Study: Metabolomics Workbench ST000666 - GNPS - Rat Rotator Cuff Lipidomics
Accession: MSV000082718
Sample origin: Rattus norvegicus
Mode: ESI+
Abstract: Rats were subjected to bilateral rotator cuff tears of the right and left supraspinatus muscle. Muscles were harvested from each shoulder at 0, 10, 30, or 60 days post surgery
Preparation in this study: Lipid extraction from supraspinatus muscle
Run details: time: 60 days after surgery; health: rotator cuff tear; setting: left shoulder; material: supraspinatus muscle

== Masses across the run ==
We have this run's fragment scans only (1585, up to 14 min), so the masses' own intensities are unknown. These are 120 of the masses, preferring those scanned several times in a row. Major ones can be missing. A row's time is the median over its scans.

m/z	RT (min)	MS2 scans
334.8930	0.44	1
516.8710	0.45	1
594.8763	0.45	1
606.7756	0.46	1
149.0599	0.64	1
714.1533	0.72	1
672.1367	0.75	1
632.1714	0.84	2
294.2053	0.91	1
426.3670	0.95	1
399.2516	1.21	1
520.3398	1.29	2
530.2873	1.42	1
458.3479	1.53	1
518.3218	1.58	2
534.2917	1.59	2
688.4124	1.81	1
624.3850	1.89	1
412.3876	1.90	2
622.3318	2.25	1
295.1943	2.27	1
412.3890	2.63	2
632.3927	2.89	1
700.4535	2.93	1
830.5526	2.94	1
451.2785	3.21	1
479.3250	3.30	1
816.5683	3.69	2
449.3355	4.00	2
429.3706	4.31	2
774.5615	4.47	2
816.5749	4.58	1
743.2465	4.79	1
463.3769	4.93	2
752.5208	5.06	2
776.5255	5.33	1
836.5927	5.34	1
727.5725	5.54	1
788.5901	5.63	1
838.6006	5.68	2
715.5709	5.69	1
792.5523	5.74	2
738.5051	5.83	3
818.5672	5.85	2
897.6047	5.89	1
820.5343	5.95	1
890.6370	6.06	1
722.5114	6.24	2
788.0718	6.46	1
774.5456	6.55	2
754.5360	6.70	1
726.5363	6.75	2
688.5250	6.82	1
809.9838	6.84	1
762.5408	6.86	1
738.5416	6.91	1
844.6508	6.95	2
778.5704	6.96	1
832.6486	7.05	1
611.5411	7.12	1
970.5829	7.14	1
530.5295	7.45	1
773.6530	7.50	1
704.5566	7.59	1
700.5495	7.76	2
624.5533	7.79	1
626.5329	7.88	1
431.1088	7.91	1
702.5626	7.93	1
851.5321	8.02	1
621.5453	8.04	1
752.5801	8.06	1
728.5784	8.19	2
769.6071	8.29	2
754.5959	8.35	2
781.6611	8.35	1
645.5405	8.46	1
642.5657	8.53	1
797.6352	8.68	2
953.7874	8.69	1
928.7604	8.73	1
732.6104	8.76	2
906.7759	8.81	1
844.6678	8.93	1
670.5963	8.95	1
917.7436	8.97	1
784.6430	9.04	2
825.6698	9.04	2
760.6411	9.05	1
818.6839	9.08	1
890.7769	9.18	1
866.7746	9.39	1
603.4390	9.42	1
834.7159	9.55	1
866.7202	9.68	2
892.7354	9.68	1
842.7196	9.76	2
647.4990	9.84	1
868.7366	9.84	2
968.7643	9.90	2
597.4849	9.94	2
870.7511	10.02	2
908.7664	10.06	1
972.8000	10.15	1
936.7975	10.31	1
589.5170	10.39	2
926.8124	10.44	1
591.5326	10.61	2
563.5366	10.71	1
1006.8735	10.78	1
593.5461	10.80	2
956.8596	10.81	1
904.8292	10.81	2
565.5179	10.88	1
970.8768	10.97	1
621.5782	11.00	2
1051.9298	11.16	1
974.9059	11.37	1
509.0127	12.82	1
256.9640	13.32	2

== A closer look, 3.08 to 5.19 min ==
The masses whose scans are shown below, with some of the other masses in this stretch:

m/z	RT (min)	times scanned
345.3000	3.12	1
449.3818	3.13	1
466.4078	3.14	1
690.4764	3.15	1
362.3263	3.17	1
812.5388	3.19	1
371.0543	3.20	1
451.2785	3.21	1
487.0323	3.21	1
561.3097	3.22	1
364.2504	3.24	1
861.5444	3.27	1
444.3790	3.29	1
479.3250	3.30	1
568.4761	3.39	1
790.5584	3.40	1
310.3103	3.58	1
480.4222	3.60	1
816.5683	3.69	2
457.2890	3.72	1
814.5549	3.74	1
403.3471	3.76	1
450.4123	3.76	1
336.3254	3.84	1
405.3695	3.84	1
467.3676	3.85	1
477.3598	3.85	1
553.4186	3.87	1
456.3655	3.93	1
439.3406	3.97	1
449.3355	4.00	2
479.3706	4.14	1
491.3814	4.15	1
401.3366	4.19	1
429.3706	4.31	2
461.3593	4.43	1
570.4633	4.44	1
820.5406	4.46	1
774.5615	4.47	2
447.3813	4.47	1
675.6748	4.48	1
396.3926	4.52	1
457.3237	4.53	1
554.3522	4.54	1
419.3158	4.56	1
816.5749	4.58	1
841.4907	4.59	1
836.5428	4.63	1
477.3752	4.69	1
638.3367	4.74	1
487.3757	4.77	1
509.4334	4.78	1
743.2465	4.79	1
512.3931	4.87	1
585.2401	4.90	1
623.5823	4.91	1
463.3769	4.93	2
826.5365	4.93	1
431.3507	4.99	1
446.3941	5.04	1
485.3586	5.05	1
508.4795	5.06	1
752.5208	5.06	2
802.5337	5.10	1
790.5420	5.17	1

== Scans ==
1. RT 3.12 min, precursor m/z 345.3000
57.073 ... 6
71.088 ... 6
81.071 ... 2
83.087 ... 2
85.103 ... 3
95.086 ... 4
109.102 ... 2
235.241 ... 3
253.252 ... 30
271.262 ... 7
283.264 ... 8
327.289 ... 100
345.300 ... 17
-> Composition C20H41O4+; not identified further. (p = 1.00) Class: Glycerolipids.

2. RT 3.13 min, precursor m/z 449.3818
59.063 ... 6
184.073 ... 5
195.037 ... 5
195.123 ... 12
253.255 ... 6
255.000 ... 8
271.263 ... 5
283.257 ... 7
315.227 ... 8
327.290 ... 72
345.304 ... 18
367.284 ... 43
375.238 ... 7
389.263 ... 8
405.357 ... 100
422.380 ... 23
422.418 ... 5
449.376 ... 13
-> Tentative composition C25H53O6+. Another ion of the same compound would help confirm this.

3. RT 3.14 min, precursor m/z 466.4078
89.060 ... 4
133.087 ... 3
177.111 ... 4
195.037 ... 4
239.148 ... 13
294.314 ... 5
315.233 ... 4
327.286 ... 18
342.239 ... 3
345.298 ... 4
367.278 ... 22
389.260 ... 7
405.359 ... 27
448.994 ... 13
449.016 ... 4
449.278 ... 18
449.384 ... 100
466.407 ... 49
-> Ion C25H56NO6+, likely [M+NH4]+ of C25H52O6; structure open. (p = 0.92). Class: Organooxygen compounds. This scan alone may not settle the call.
Ranked candidates for C25H52O6 [M+NH4]+:
CCCCCCCCCCCCCCCOCCOCCOCCOCCOCCO: 0.48
other: 0.52

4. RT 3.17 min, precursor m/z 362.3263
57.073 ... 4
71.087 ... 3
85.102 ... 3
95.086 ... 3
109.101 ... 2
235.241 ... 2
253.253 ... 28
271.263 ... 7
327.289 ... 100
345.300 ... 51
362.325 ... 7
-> Probably MG 17:0, C20H40O4, as [M+NH4]+. (p = 0.83)

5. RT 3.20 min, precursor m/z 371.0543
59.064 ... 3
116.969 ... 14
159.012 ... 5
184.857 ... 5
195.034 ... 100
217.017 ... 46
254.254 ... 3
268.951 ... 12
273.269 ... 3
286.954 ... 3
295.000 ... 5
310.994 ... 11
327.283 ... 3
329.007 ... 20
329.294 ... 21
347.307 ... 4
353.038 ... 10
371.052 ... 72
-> Reads as metal adduct ion. This scan alone may not settle the call. (p = 0.73)

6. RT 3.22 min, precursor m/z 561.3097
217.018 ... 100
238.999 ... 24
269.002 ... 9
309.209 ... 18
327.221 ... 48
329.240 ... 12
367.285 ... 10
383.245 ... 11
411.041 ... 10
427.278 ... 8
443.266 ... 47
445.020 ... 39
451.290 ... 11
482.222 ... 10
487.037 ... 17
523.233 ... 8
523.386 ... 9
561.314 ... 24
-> Ranked ion formulas (unconfirmed): C28H51O7P2+ 0.18.

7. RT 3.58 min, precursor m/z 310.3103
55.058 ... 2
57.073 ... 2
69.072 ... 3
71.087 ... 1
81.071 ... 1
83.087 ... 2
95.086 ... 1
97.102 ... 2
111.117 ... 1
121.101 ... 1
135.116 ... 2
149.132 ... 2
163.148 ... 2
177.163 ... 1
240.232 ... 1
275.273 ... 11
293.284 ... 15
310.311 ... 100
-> Composition C20H40NO+; not identified further. (p = 0.99) Class: Fatty Acyls.

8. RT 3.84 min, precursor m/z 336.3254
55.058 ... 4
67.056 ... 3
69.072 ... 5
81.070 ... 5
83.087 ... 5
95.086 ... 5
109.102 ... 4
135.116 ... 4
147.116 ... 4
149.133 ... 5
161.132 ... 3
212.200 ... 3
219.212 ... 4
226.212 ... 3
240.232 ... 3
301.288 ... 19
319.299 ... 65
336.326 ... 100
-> Composition C22H42NO+; not identified further. (p = 1.00)

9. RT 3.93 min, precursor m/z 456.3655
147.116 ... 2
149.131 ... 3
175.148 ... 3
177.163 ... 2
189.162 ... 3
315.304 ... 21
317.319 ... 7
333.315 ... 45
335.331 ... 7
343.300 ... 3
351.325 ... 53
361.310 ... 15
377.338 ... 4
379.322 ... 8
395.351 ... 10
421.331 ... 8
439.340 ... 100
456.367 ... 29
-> Ion C26H50NO5+, likely [M+NH4]+ of C26H46O5; structure open. (p = 0.98). Class: Fatty Acyls.
Ranked candidates for C26H46O5 [M+NH4]+:
CCCCCCCCCCCCCCCCCC=C1CC(CO)(COC(C)=O)OC1=O: 0.46
other: 0.54

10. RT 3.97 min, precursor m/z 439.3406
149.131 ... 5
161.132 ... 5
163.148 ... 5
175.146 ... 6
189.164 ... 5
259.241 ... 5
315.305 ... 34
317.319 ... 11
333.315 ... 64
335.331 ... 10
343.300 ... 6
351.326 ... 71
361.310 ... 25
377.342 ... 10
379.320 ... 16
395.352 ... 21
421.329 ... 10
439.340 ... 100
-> Elutes with scan 9, and the two masses fit one molecule, C26H46O5, as [M+NH4]+ there and [M+H]+ here. The ion is then C26H47O5+.

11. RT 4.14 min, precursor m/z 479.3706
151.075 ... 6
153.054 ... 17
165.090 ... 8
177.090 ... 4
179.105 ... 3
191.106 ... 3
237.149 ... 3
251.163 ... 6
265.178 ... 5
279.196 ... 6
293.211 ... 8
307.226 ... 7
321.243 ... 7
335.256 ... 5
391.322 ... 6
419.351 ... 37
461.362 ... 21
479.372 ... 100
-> Composition C29H51O5+; not identified further. (p = 0.93)

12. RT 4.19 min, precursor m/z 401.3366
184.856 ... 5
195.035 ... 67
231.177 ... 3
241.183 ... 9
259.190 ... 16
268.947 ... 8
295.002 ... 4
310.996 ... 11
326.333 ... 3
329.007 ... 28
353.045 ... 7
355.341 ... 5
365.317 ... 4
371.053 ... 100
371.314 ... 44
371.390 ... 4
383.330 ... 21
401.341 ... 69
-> Tentative composition C22H45N2O4+. This spectrum alone may not be enough to confirm it. Much of the strong signal is not assigned to this ion.

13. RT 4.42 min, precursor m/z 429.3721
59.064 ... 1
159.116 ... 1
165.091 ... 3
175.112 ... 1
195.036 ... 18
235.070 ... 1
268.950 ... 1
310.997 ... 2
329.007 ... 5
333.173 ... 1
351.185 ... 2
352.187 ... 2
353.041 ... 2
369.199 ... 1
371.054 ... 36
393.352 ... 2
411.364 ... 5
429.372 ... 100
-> Tentative composition C29H49O2+. This spectrum alone may not be enough to confirm it.

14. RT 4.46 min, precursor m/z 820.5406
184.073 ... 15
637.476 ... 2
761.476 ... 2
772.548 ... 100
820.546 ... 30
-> Tentative composition C46H79NO9P+. This scan alone may not settle the call.

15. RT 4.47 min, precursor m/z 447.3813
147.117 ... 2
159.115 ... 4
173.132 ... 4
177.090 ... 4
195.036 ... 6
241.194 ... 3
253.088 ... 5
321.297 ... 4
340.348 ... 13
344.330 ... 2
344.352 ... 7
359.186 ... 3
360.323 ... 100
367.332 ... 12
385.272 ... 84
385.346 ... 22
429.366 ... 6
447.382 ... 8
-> Tentative composition C29H51O3+. This scan alone may not settle the call. Much of the strong signal is not assigned to this ion.

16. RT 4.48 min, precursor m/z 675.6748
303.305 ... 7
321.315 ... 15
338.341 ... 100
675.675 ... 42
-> Composition C44H87N2O2+; not identified further. (p = 0.98) Class: Fatty Acyls.

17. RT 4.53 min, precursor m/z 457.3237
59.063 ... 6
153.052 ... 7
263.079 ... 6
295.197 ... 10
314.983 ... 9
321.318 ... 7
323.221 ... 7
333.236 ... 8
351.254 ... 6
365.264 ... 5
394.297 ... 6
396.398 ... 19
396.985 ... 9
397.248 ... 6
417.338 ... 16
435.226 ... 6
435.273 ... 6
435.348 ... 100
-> Tentative composition C27H46NaO4+. Another ion of the same compound would help confirm this. Much of the strong signal is not assigned to this ion.

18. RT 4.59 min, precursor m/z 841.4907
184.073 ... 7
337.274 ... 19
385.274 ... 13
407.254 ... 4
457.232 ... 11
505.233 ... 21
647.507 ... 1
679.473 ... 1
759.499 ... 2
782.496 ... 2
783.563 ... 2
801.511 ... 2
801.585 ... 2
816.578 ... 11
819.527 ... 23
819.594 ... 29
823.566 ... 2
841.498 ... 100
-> Tentative composition C46H75NaO10P+. This scan alone may not settle the call. (p = 0.78)

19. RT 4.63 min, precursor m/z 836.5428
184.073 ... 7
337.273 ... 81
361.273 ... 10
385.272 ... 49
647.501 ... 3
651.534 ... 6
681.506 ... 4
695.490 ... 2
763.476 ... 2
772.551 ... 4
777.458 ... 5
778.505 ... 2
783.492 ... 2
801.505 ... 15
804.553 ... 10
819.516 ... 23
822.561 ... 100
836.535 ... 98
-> Precursor loses NH3 to 819.516, H2O + NH3 to 801.505.

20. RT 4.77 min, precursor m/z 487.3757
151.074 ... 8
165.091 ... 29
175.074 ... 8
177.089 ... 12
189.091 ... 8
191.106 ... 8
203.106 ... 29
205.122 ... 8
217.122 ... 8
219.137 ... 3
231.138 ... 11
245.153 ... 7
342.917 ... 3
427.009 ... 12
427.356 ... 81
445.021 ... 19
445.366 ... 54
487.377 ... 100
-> Composition C31H51O4+; not identified further. (p = 0.98)

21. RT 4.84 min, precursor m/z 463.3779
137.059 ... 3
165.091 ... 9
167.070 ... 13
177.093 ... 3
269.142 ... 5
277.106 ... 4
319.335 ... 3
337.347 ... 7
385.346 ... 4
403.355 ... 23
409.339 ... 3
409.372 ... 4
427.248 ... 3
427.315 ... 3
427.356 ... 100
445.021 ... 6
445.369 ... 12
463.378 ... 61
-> Tentative composition C29H51O4+. (p = 0.88).
Ranked candidates for C29H50O4 [M+H]+:
Alpha-Tocospiro A, CC(=O)C1(O)C(C)=C(C)C(=O)C12CCC(C)(CCCC(C)CCCC(C)CCCC(C)C)O2: 0.16
CC(C)C(C)C(C)CC(C)(O)C1=CCC2C3CC(O)C4(O)CC(O)CCC4(C)C3CCC12C: 0.06
CC(=O)C12OC(C)(CCCC(C)CCCC(C)CCCC(C)C)CCC1(O)C(=O)C(C)=C2C: 0.04
other: 0.74

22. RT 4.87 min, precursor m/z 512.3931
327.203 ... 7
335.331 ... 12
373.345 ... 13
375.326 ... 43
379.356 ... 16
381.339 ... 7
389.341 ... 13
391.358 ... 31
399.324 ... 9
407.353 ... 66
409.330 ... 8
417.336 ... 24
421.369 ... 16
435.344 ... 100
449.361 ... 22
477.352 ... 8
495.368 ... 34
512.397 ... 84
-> Ion C29H54NO6+, likely [M+NH4]+ of C29H50O6; structure open. (p = 0.95)

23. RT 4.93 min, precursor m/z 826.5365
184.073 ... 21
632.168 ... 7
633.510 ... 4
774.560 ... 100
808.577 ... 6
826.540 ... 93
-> Tentative composition C48H77NO8P+.

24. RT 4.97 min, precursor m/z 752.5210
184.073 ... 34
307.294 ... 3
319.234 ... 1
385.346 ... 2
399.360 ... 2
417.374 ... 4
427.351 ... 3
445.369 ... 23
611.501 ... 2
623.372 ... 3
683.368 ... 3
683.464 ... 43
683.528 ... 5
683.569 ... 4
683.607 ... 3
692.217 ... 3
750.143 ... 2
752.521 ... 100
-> PC 34:5, C42H74NO8P, [M+H]+; phosphatidylcholine by its class-specific fragments.

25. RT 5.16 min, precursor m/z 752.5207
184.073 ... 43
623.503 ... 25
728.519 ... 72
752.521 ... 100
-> phosphatidylcholine; PC 34:5; C42H74NO8P; [M+H]+.

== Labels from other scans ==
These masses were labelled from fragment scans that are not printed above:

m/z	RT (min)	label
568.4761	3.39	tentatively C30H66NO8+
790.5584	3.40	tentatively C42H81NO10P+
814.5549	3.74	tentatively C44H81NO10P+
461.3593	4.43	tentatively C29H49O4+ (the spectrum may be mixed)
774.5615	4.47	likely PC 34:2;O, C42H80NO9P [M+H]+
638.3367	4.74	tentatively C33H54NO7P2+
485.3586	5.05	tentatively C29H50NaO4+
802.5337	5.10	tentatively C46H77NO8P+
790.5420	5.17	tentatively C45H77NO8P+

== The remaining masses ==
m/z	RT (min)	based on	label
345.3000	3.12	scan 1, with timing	probably [M+H]+ of the molecule that gives 362.3263 (likely MG 17:0)
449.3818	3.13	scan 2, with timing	probably [M+H]+ of the molecule that gives 466.4078 (C25H52O6), in a PEG-type series, so probably a contaminant
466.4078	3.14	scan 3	probably C25H52O6 [M+NH4]+, in a PEG-type series, so probably a contaminant
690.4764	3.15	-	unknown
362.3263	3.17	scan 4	likely MG 17:0, C20H40O4 [M+NH4]+
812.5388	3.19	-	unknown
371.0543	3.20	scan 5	probably a metal adduct ion
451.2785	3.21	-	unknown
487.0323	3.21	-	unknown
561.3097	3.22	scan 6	unknown
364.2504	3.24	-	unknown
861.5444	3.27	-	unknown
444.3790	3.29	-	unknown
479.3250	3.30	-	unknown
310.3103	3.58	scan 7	C20H40NO+
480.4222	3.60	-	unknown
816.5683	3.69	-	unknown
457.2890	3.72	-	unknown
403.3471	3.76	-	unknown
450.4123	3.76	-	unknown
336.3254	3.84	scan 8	C22H42NO+
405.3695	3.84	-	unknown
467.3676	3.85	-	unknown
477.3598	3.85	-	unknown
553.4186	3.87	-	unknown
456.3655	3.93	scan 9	probably C26H46O5 [M+NH4]+
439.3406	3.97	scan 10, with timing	probably [M+H]+ of the molecule that gives 456.3655 (C26H46O5)
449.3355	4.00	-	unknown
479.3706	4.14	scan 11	C29H51O5+
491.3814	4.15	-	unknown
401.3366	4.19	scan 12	tentatively C22H45N2O4+ (the spectrum may be mixed)
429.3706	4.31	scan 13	tentatively C29H49O2+
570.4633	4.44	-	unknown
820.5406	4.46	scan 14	tentatively C46H79NO9P+
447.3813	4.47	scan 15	tentatively C29H51O3+ (the spectrum may be mixed)
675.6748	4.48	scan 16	C44H87N2O2+
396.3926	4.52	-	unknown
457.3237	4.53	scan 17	tentatively C27H46NaO4+ (the spectrum may be mixed)
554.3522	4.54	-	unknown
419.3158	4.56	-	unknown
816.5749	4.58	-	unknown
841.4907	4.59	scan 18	tentatively C46H75NaO10P+
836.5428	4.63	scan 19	unknown
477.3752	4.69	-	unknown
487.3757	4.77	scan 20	C31H51O4+
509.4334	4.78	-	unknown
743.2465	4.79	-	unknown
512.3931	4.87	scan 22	probably C29H50O6 [M+NH4]+
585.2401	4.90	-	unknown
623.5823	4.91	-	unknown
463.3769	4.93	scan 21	tentatively C29H51O4+
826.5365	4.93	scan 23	tentatively C48H77NO8P+
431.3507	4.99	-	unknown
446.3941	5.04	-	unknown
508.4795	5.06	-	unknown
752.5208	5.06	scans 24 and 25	PC 34:5, C42H74NO8P [M+H]+

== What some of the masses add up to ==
- At 3.14 min, 2 masses probably come from one molecule, C25H52O6, in a PEG-type series, so probably a contaminant: 466.4078 [M+NH4]+ and 449.3818 [M+H]+.
- At 3.17 min, 2 masses probably come from one molecule, likely MG 17:0 (C20H40O4): 362.3263 [M+NH4]+ and 345.3000 [M+H]+.
- At 3.93 min, 2 masses probably come from one molecule, C26H46O5: 456.3655 [M+NH4]+ and 439.3406 [M+H]+.